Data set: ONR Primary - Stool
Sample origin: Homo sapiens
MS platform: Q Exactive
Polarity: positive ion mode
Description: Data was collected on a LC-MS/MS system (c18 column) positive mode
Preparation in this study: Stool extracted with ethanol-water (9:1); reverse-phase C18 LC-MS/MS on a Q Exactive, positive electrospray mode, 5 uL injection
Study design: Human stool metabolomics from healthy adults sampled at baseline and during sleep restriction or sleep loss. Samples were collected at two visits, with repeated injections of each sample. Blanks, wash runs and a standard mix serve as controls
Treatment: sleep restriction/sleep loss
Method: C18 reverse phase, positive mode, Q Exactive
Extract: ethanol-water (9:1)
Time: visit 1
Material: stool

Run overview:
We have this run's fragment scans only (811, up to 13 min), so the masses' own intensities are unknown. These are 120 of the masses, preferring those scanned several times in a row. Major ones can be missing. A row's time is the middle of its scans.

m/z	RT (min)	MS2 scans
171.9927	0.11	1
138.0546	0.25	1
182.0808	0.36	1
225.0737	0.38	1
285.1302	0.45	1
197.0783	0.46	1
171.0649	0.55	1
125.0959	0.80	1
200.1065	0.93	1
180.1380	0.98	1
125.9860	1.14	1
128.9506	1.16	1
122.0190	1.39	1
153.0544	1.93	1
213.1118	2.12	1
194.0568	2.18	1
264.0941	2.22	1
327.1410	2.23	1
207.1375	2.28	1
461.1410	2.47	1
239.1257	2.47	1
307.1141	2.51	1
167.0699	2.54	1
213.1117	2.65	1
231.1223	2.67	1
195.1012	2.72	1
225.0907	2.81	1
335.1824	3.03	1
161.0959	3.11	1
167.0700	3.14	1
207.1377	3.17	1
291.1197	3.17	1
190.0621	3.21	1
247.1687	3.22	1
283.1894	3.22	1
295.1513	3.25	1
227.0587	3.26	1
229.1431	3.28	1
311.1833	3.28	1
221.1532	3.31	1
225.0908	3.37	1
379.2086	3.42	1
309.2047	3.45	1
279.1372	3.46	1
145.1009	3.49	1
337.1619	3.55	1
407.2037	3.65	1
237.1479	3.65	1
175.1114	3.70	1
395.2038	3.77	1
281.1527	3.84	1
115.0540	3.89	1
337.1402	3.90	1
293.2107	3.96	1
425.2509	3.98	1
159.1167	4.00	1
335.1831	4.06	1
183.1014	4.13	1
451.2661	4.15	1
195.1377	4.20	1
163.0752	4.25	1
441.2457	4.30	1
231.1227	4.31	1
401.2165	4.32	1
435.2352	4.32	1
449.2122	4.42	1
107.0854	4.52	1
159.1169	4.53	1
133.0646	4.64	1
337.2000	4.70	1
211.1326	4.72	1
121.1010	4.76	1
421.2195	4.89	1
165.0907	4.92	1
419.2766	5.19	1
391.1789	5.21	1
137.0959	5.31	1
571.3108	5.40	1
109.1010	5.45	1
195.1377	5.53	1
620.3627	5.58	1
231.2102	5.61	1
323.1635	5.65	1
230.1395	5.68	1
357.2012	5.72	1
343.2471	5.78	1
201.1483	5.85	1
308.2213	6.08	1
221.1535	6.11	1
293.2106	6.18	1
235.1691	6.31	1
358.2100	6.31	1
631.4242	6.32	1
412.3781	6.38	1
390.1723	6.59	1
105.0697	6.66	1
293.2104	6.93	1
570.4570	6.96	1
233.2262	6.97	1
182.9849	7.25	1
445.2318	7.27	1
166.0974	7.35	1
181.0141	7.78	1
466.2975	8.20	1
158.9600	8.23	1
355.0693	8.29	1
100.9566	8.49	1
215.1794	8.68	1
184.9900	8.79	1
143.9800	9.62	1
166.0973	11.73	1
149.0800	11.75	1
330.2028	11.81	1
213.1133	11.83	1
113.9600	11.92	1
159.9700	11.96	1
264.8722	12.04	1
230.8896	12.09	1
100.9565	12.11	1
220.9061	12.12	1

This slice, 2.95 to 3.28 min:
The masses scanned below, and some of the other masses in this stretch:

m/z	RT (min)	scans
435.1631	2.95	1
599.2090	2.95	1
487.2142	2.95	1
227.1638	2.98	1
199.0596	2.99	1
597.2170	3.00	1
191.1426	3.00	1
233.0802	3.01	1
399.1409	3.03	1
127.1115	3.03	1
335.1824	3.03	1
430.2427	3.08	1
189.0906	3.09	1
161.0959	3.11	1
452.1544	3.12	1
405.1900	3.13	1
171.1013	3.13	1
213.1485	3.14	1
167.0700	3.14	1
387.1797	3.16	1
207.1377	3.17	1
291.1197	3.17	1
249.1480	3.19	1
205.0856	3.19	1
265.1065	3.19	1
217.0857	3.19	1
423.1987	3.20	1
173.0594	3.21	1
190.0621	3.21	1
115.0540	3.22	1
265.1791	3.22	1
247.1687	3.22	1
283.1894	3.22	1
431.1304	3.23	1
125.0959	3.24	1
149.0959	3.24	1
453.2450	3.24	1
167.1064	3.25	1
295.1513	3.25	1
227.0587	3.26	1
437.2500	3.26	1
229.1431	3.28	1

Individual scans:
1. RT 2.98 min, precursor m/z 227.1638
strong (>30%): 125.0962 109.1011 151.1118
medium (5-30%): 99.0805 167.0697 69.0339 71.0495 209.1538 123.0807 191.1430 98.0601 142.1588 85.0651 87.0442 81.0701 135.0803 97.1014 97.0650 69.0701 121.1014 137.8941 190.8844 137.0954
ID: The ion is C13H23O3+. (p = 1.00).
Fragment ions:
209.1538: C13H21O2+ loss of H2O
191.1430: C13H19O+ loss of 2 H2O
151.1118: C10H15O+ loss of C3H8O2
137.0954: C9H13O+ loss of C4H10O2
125.0962: C8H13O+ loss of C5H10O2
123.0807: C8H11O+ loss of C5H12O2
121.1014: C9H13+ loss of C4H10O3
109.1011: C8H13+ loss of C5H10O3
99.0805: C6H11O+ loss of C7H12O2
97.1014: C7H13+ loss of C6H10O3
97.0650: C6H9O+ loss of C7H14O2
87.0442: C4H7O2+ loss of C9H16O
85.0651: C5H9O+ loss of C8H14O2
81.0701: C6H9+ loss of C7H14O3
71.0495: C4H7O+ loss of C9H16O2
69.0701: C5H9+ loss of C8H14O3
69.0339: C4H5O+ loss of C9H18O2

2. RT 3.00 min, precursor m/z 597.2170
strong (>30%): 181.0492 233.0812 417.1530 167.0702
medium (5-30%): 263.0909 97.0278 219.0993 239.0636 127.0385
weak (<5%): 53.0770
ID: [M+H]+ of C28H36O14; a weak lead is COc1cc(C(=O)C2COC(c3cc(OC)c(OC4OC(CO)C(O)C(O)C4O)c(OC)c3)C2CO)cc(OC)c1O or something close to it. (p = 0.51). Class: Lignan glycosides.
Fragment ions:
417.1530: C22H25O8+ loss of C6H12O6
263.0909: C14H15O5+
233.0812: C13H13O4+
181.0492: C9H9O4+
167.0702: C9H11O3+
127.0385: C6H7O3+
97.0278: C5H5O2+

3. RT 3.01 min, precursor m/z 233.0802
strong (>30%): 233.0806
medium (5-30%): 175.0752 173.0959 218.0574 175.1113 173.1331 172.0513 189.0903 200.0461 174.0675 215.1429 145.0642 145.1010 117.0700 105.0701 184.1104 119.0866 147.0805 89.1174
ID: Ion formula probably C13H13O4+. (p = 0.89).
Fragment ions:
233.0806: C13H13O4+ precursor
218.0574: C12H10O4+•
200.0461: C12H8O3+•
189.0903: C12H13O2+ loss of CO2
175.0752: C11H11O2+ loss of C2H2O2
174.0675: C11H10O2+•
172.0513: C11H8O2+•
147.0805: C10H11O+ loss of C3H2O3
145.1010: C11H13+ loss of C2O4
145.0642: C10H9O+ loss of C3H4O3
117.0700: C9H9+ loss of C4H4O4
105.0701: C8H9+ loss of C5H4O4

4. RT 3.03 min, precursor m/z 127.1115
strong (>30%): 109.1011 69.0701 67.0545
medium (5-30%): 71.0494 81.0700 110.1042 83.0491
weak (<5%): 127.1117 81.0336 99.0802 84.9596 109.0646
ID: The ion is C8H15O+. (p = 1.00).
Structure candidates for C8H14O [M+H]+, most likely first:
sulcatone, CC(=O)CCC=C(C)C: 32%
5-Octen-2-one, CCC=CCCC(C)=O: 5%
5-Methyl-5-hepten-2-one, CC=C(C)CCC(C)=O: 5%
none of these: 58%
Fragment ions:
127.1117: C8H15O+ precursor
109.1011: C8H13+ loss of H2O
83.0491: C5H7O+ loss of C3H8
81.0700: C6H9+ loss of C2H6O
71.0494: C4H7O+ loss of C4H8
69.0701: C5H9+ loss of C3H6O
67.0545: C5H7+ loss of C3H8O

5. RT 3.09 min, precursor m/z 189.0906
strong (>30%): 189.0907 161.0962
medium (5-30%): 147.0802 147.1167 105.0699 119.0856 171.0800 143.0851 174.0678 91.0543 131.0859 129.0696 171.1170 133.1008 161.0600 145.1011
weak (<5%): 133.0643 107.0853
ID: The ion is C12H13O2+. (p = 1.00).
Fragment ions:
189.0907: C12H13O2+ precursor
174.0678: C11H10O2+•
171.0800: C12H11O+ loss of H2O
161.0962: C11H13O+ loss of CO
161.0600: C10H9O2+ loss of C2H4
147.0802: C10H11O+ loss of C2H2O
145.1011: C11H13+ loss of CO2
143.0851: C11H11+ loss of CH2O2
133.1008: C10H13+ loss of C2O2
133.0643: C9H9O+ loss of C3H4O
131.0859: C10H11+ loss of C2H2O2
129.0696: C10H9+ loss of C2H4O2
119.0856: C9H11+ loss of C3H2O2
107.0853: C8H11+ loss of C4H2O2
105.0699: C8H9+ loss of C4H4O2
91.0543: C7H7+ loss of C5H6O2

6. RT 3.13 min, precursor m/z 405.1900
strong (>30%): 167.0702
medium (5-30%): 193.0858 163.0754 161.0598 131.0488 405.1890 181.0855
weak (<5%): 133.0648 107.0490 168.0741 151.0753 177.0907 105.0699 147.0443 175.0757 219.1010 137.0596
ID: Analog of Hexahydrocurcumin (COc1cc(CCC(=O)CC(O)CCc2ccc(O)c(OC)c2)ccc1O); mass difference +30.0106, +CH2O. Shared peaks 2, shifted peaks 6. Ion C22H29O7+, neutral C22H28O7. Treat the relationship as a lead only.
Fragment ions:
405.1890: C22H29O7+ precursor
193.0858: C11H13O3+
177.0907: C11H13O2+
175.0757: C11H11O2+
167.0702: C9H11O3+
163.0754: C10H11O2+
161.0598: C10H9O2+
137.0596: C8H9O2+
131.0488: C9H7O+

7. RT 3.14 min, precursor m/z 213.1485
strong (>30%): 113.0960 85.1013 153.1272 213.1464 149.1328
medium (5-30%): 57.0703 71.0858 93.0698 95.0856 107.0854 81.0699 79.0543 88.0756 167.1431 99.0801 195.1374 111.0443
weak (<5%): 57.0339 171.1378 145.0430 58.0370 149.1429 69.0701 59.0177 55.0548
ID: The ion is C12H21O3+. (p = 0.99).
Fragment ions:
213.1464: C12H21O3+ precursor
195.1374: C12H19O2+ loss of H2O
171.1378: C10H19O2+ loss of C2H2O
167.1431: C11H19O+ loss of CH2O2
153.1272: C10H17O+ loss of C2H4O2
149.1328: C11H17+ loss of CH2O2 + H2O
113.0960: C7H13O+ loss of C5H8O2
111.0443: C6H7O2+ loss of C6H14O
107.0854: C8H11+ loss of C4H10O3
99.0801: C6H11O+ loss of C6H10O2
95.0856: C7H11+ loss of C5H10O3
93.0698: C7H9+ loss of C5H12O3
85.1013: C6H13+ loss of C6H8O3
81.0699: C6H9+ loss of C6H12O3
79.0543: C6H7+ loss of C6H14O3
71.0858: C5H11+ loss of C7H10O3
57.0703: C4H9+ loss of C8H12O3
57.0339: C3H5O+ loss of C9H16O2

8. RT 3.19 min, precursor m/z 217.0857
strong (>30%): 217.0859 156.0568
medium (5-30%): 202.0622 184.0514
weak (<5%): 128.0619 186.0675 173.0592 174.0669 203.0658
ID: The ion is C13H13O3+. (p = 1.00).
Fragment ions:
217.0859: C13H13O3+ precursor
202.0622: C12H10O3+•
184.0514: C12H8O2+•
156.0568: C11H8O+•

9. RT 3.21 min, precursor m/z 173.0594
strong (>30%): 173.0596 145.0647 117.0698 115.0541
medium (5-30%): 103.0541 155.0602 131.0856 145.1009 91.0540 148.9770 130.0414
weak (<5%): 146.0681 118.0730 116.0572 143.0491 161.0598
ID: The ion is C11H9O2+. (p = 1.00).
Fragment ions:
173.0596: C11H9O2+ precursor
145.0647: C10H9O+ loss of CO
117.0698: C9H9+ loss of C2O2
115.0541: C9H7+ loss of C2H2O2
103.0541: C8H7+ loss of C3H2O2
91.0540: C7H7+ loss of C4H2O2

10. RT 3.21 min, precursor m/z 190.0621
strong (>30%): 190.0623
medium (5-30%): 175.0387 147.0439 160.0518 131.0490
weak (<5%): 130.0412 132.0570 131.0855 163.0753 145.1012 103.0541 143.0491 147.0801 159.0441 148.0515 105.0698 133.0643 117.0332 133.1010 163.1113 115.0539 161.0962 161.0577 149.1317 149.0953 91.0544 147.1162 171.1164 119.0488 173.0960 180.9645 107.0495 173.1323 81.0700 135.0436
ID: Reads as calcium adduct ion (CaC5H14N2O3+). (p = 0.51)

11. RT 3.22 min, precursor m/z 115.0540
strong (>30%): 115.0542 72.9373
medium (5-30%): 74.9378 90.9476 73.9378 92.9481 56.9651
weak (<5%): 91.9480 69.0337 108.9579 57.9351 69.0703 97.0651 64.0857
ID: Ion formula probably C9H7+. Another ion of the same compound would help confirm this. Some main peaks are unassigned, so the spectrum may be mixed.

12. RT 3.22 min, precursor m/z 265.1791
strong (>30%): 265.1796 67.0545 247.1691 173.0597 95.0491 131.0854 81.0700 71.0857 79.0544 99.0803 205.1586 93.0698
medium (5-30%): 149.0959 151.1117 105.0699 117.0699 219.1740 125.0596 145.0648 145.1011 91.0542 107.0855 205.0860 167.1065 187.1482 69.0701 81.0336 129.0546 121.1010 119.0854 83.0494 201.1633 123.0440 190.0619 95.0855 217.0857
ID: The ion is C16H25O3+. (p = 1.00).
Fragment ions:
265.1796: C16H25O3+ precursor
247.1691: C16H23O2+ loss of H2O
219.1740: C15H23O+ loss of CH2O2
205.1586: C14H21O+ loss of C2H4O2
201.1633: C15H21+ loss of CH2O2 + H2O
187.1482: C14H19+ loss of C2H6O3
167.1065: C10H15O2+ loss of C6H10O
151.1117: C10H15O+ loss of C6H10O2
149.0959: C10H13O+ loss of C6H12O2
145.1011: C11H13+ loss of C5H12O3
145.0648: C10H9O+
131.0854: C10H11+ loss of C6H14O3
129.0546: C6H9O3+ loss of C10H16
125.0596: C7H9O2+ loss of C9H16O
123.0440: C7H7O2+ loss of C9H18O
121.1010: C9H13+ loss of C7H12O3
119.0854: C9H11+ loss of C7H14O3
117.0699: C9H9+ loss of C7H16O3
107.0855: C8H11+ loss of C8H14O3
105.0699: C8H9+ loss of C8H16O3
99.0803: C6H11O+ loss of C10H14O2
95.0855: C7H11+ loss of C9H14O3
95.0491: C6H7O+ loss of C10H18O2
93.0698: C7H9+ loss of C9H16O3
91.0542: C7H7+ loss of C9H18O3
83.0494: C5H7O+ loss of C11H18O2
81.0700: C6H9+ loss of C10H16O3
81.0336: C5H5O+ loss of C11H20O2
79.0544: C6H7+ loss of C10H18O3
71.0857: C5H11+ loss of C11H14O3
69.0701: C5H9+ loss of C11H16O3
67.0545: C5H7+ loss of C11H18O3

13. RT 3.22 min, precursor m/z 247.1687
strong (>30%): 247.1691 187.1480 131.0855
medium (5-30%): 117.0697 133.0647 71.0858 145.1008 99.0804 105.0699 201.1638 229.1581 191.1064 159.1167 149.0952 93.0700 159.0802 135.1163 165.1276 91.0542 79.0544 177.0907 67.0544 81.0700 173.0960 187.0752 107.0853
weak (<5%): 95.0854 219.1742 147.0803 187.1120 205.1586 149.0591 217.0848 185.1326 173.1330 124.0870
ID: The ion is C16H23O2+. (p = 1.00).
Fragment ions:
247.1691: C16H23O2+ precursor
229.1581: C16H21O+ loss of H2O
219.1742: C15H23O+ loss of CO
205.1586: C14H21O+ loss of C2H2O
201.1638: C15H21+ loss of CH2O2
191.1064: C12H15O2+ loss of C4H8
187.1480: C14H19+ loss of C2H4O2
187.1120: C13H15O+ loss of C3H8O
185.1326: C14H17+ loss of C2H6O2
177.0907: C11H13O2+ loss of C5H10
173.1330: C13H17+ loss of C3H6O2
173.0960: C12H13O+ loss of C4H10O
165.1276: C11H17O+ loss of C5H6O
159.1167: C12H15+ loss of C4H8O2
159.0802: C11H11O+ loss of C5H12O
149.0952: C10H13O+ loss of C6H10O
149.0591: C9H9O2+ loss of C7H14
147.0803: C10H11O+ loss of C6H12O
145.1008: C11H13+ loss of C5H10O2
135.1163: C10H15+ loss of C6H8O2
133.0647: C9H9O+ loss of C7H14O
131.0855: C10H11+ loss of C6H12O2
117.0697: C9H9+ loss of C7H14O2
107.0853: C8H11+ loss of C8H12O2
105.0699: C8H9+ loss of C8H14O2
99.0804: C6H11O+ loss of C10H12O
95.0854: C7H11+ loss of C9H12O2
93.0700: C7H9+ loss of C9H14O2
91.0542: C7H7+ loss of C9H16O2
81.0700: C6H9+ loss of C10H14O2
79.0544: C6H7+ loss of C10H16O2
71.0858: C5H11+ loss of C11H12O2
67.0544: C5H7+ loss of C11H16O2

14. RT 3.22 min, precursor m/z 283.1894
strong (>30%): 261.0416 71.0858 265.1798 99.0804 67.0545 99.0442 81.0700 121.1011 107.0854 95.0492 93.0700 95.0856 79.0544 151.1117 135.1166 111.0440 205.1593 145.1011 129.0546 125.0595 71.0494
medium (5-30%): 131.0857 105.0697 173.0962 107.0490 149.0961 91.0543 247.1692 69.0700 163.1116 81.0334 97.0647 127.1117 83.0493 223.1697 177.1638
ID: The ion is C16H27O4+. (p = 1.00).
Fragment ions:
265.1798: C16H25O3+ loss of H2O
247.1692: C16H23O2+ loss of 2 H2O
223.1697: C14H23O2+ loss of C2H4O2
205.1593: C14H21O+ loss of C2H6O3
177.1638: C13H21+ loss of C3H6O4
163.1116: C11H15O+ loss of C5H12O3
151.1117: C10H15O+ loss of C6H12O3
149.0961: C10H13O+ loss of C6H14O3
145.1011: C11H13+
135.1166: C10H15+ loss of C6H12O4
131.0857: C10H11+
129.0546: C6H9O3+ loss of C10H18O
127.1117: C8H15O+ loss of C8H12O3
125.0595: C7H9O2+ loss of C9H18O2
121.1011: C9H13+ loss of C7H14O4
111.0440: C6H7O2+ loss of C10H20O2
107.0854: C8H11+ loss of C8H16O4
107.0490: C7H7O+ loss of C9H20O3
105.0697: C8H9+ loss of C8H18O4
99.0804: C6H11O+ loss of C10H16O3
99.0442: C5H7O2+ loss of C11H20O2
97.0647: C6H9O+ loss of C10H18O3
95.0856: C7H11+ loss of C9H16O4
95.0492: C6H7O+ loss of C10H20O3
93.0700: C7H9+ loss of C9H18O4
91.0543: C7H7+ loss of C9H20O4
83.0493: C5H7O+
81.0700: C6H9+
81.0334: C5H5O+
79.0544: C6H7+
71.0858: C5H11+
71.0494: C4H7O+
69.0700: C5H9+
67.0545: C5H7+

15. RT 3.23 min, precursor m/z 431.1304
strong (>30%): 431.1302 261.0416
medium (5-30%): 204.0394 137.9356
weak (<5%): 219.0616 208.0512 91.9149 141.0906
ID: Fragments with one fitting formula: 141.0906 C8H13O2+.

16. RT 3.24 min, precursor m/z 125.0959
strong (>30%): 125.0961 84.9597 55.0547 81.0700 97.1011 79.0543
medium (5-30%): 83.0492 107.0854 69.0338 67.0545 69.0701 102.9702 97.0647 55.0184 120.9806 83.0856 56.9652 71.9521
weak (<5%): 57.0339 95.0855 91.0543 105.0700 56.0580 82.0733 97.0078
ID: Ion C8H13O+, likely [M+H]+ of C8H12O; structure open. (p = 0.78).
Fragment ions:
125.0961: C8H13O+ precursor
107.0854: C8H11+ loss of H2O
97.1011: C7H13+ loss of CO
97.0647: C6H9O+ loss of C2H4
95.0855: C7H11+ loss of CH2O
83.0856: C6H11+ loss of C2H2O
83.0492: C5H7O+ loss of C3H6
81.0700: C6H9+ loss of C2H4O
79.0543: C6H7+ loss of C2H6O
69.0701: C5H9+ loss of C3H4O
69.0338: C4H5O+ loss of C4H8
67.0545: C5H7+ loss of C3H6O
57.0339: C3H5O+ loss of C5H8
55.0547: C4H7+ loss of C4H6O
55.0184: C3H3O+ loss of C5H10

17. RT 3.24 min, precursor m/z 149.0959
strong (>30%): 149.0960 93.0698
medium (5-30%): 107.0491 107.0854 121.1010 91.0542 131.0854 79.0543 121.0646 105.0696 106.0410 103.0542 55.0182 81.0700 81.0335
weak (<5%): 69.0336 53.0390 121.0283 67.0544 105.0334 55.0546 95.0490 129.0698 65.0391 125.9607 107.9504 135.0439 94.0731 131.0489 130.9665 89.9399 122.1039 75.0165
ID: The ion is C10H13O+. (p = 1.00).
Fragment ions:
149.0960: C10H13O+ precursor
131.0854: C10H11+ loss of H2O
121.1010: C9H13+ loss of CO
121.0646: C8H9O+ loss of C2H4
107.0854: C8H11+ loss of C2H2O
107.0491: C7H7O+ loss of C3H6
106.0410: C7H6O+•
105.0696: C8H9+ loss of C2H4O
105.0334: C7H5O+ loss of C3H8
103.0542: C8H7+ loss of C2H6O
95.0490: C6H7O+ loss of C4H6
93.0698: C7H9+ loss of C3H4O
91.0542: C7H7+ loss of C3H6O
81.0700: C6H9+ loss of C4H4O
81.0335: C5H5O+ loss of C5H8
79.0543: C6H7+ loss of C4H6O
69.0336: C4H5O+ loss of C6H8
67.0544: C5H7+ loss of C5H6O
55.0546: C4H7+ loss of C6H6O
55.0182: C3H3O+ loss of C7H10
53.0390: C4H5+ loss of C6H8O

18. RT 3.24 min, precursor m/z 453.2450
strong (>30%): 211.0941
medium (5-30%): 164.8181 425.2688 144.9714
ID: Ion formula probably C22H38NaO8+. (p = 0.50).
Fragment ions:
211.0941: C9H16NaO4+

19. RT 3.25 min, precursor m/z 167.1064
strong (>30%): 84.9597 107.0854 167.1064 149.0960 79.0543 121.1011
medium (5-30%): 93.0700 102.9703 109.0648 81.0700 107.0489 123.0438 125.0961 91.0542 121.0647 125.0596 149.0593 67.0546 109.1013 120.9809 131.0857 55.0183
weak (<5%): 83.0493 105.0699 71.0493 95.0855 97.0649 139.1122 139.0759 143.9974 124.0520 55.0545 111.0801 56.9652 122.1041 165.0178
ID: The ion is C10H15O2+. (p = 1.00).
Fragment ions:
167.1064: C10H15O2+ precursor
149.0960: C10H13O+ loss of H2O
131.0857: C10H11+ loss of 2 H2O
125.0961: C8H13O+ loss of C2H2O
125.0596: C7H9O2+ loss of C3H6
123.0438: C7H7O2+ loss of C3H8
121.1011: C9H13+ loss of CH2O2
121.0647: C8H9O+ loss of C2H6O
109.1013: C8H13+ loss of C2H2O2
109.0648: C7H9O+ loss of C3H6O
107.0854: C8H11+ loss of C2H4O2
107.0489: C7H7O+ loss of C3H8O
105.0699: C8H9+ loss of C2H6O2
97.0649: C6H9O+ loss of C4H6O
95.0855: C7H11+ loss of C3H4O2
93.0700: C7H9+ loss of C3H6O2
91.0542: C7H7+ loss of C3H8O2
83.0493: C5H7O+ loss of C5H8O
81.0700: C6H9+ loss of C4H6O2
79.0543: C6H7+ loss of C4H8O2
71.0493: C4H7O+ loss of C6H8O
67.0546: C5H7+ loss of C5H8O2
55.0183: C3H3O+ loss of C7H12O

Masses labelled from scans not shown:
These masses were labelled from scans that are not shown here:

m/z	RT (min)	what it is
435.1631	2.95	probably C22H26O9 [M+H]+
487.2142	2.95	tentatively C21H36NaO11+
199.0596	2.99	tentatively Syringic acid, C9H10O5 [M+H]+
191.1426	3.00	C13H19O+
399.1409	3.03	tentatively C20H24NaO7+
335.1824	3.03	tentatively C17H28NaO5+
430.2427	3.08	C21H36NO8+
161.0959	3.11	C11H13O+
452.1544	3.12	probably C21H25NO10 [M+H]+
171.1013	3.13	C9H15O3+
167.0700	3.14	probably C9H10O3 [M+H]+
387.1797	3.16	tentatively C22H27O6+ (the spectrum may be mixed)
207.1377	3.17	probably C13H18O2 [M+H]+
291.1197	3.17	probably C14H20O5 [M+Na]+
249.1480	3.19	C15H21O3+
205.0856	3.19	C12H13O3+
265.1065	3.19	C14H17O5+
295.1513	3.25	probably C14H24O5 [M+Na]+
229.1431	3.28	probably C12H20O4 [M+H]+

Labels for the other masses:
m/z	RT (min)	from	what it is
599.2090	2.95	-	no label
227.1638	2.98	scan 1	C13H23O3+
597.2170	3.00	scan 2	tentatively COc1cc(C(=O)C2COC(c3cc(OC)c(OC4OC(CO)C(O)C(O)C4O)c(OC)c3)C2CO)cc(OC)c1O or an isomer, C28H36O14 [M+H]+
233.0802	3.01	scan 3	tentatively C13H13O4+
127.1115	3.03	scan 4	C8H15O+
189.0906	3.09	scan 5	C12H13O2+
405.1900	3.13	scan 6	C22H29O7+
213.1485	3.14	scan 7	C12H21O3+
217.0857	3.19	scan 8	C13H13O3+
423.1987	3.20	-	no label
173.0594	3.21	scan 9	C11H9O2+
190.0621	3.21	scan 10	probably a calcium adduct ion
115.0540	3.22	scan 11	tentatively C9H7+ (the spectrum may be mixed)
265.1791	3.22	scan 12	C16H25O3+
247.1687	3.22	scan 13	C16H23O2+
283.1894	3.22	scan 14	C16H27O4+
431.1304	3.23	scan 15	no label
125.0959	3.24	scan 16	probably C8H12O [M+H]+
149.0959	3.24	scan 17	C10H13O+
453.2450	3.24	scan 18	tentatively C22H38NaO8+
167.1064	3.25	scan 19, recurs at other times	C10H15O2+ (perhaps background, or a peak's tail)
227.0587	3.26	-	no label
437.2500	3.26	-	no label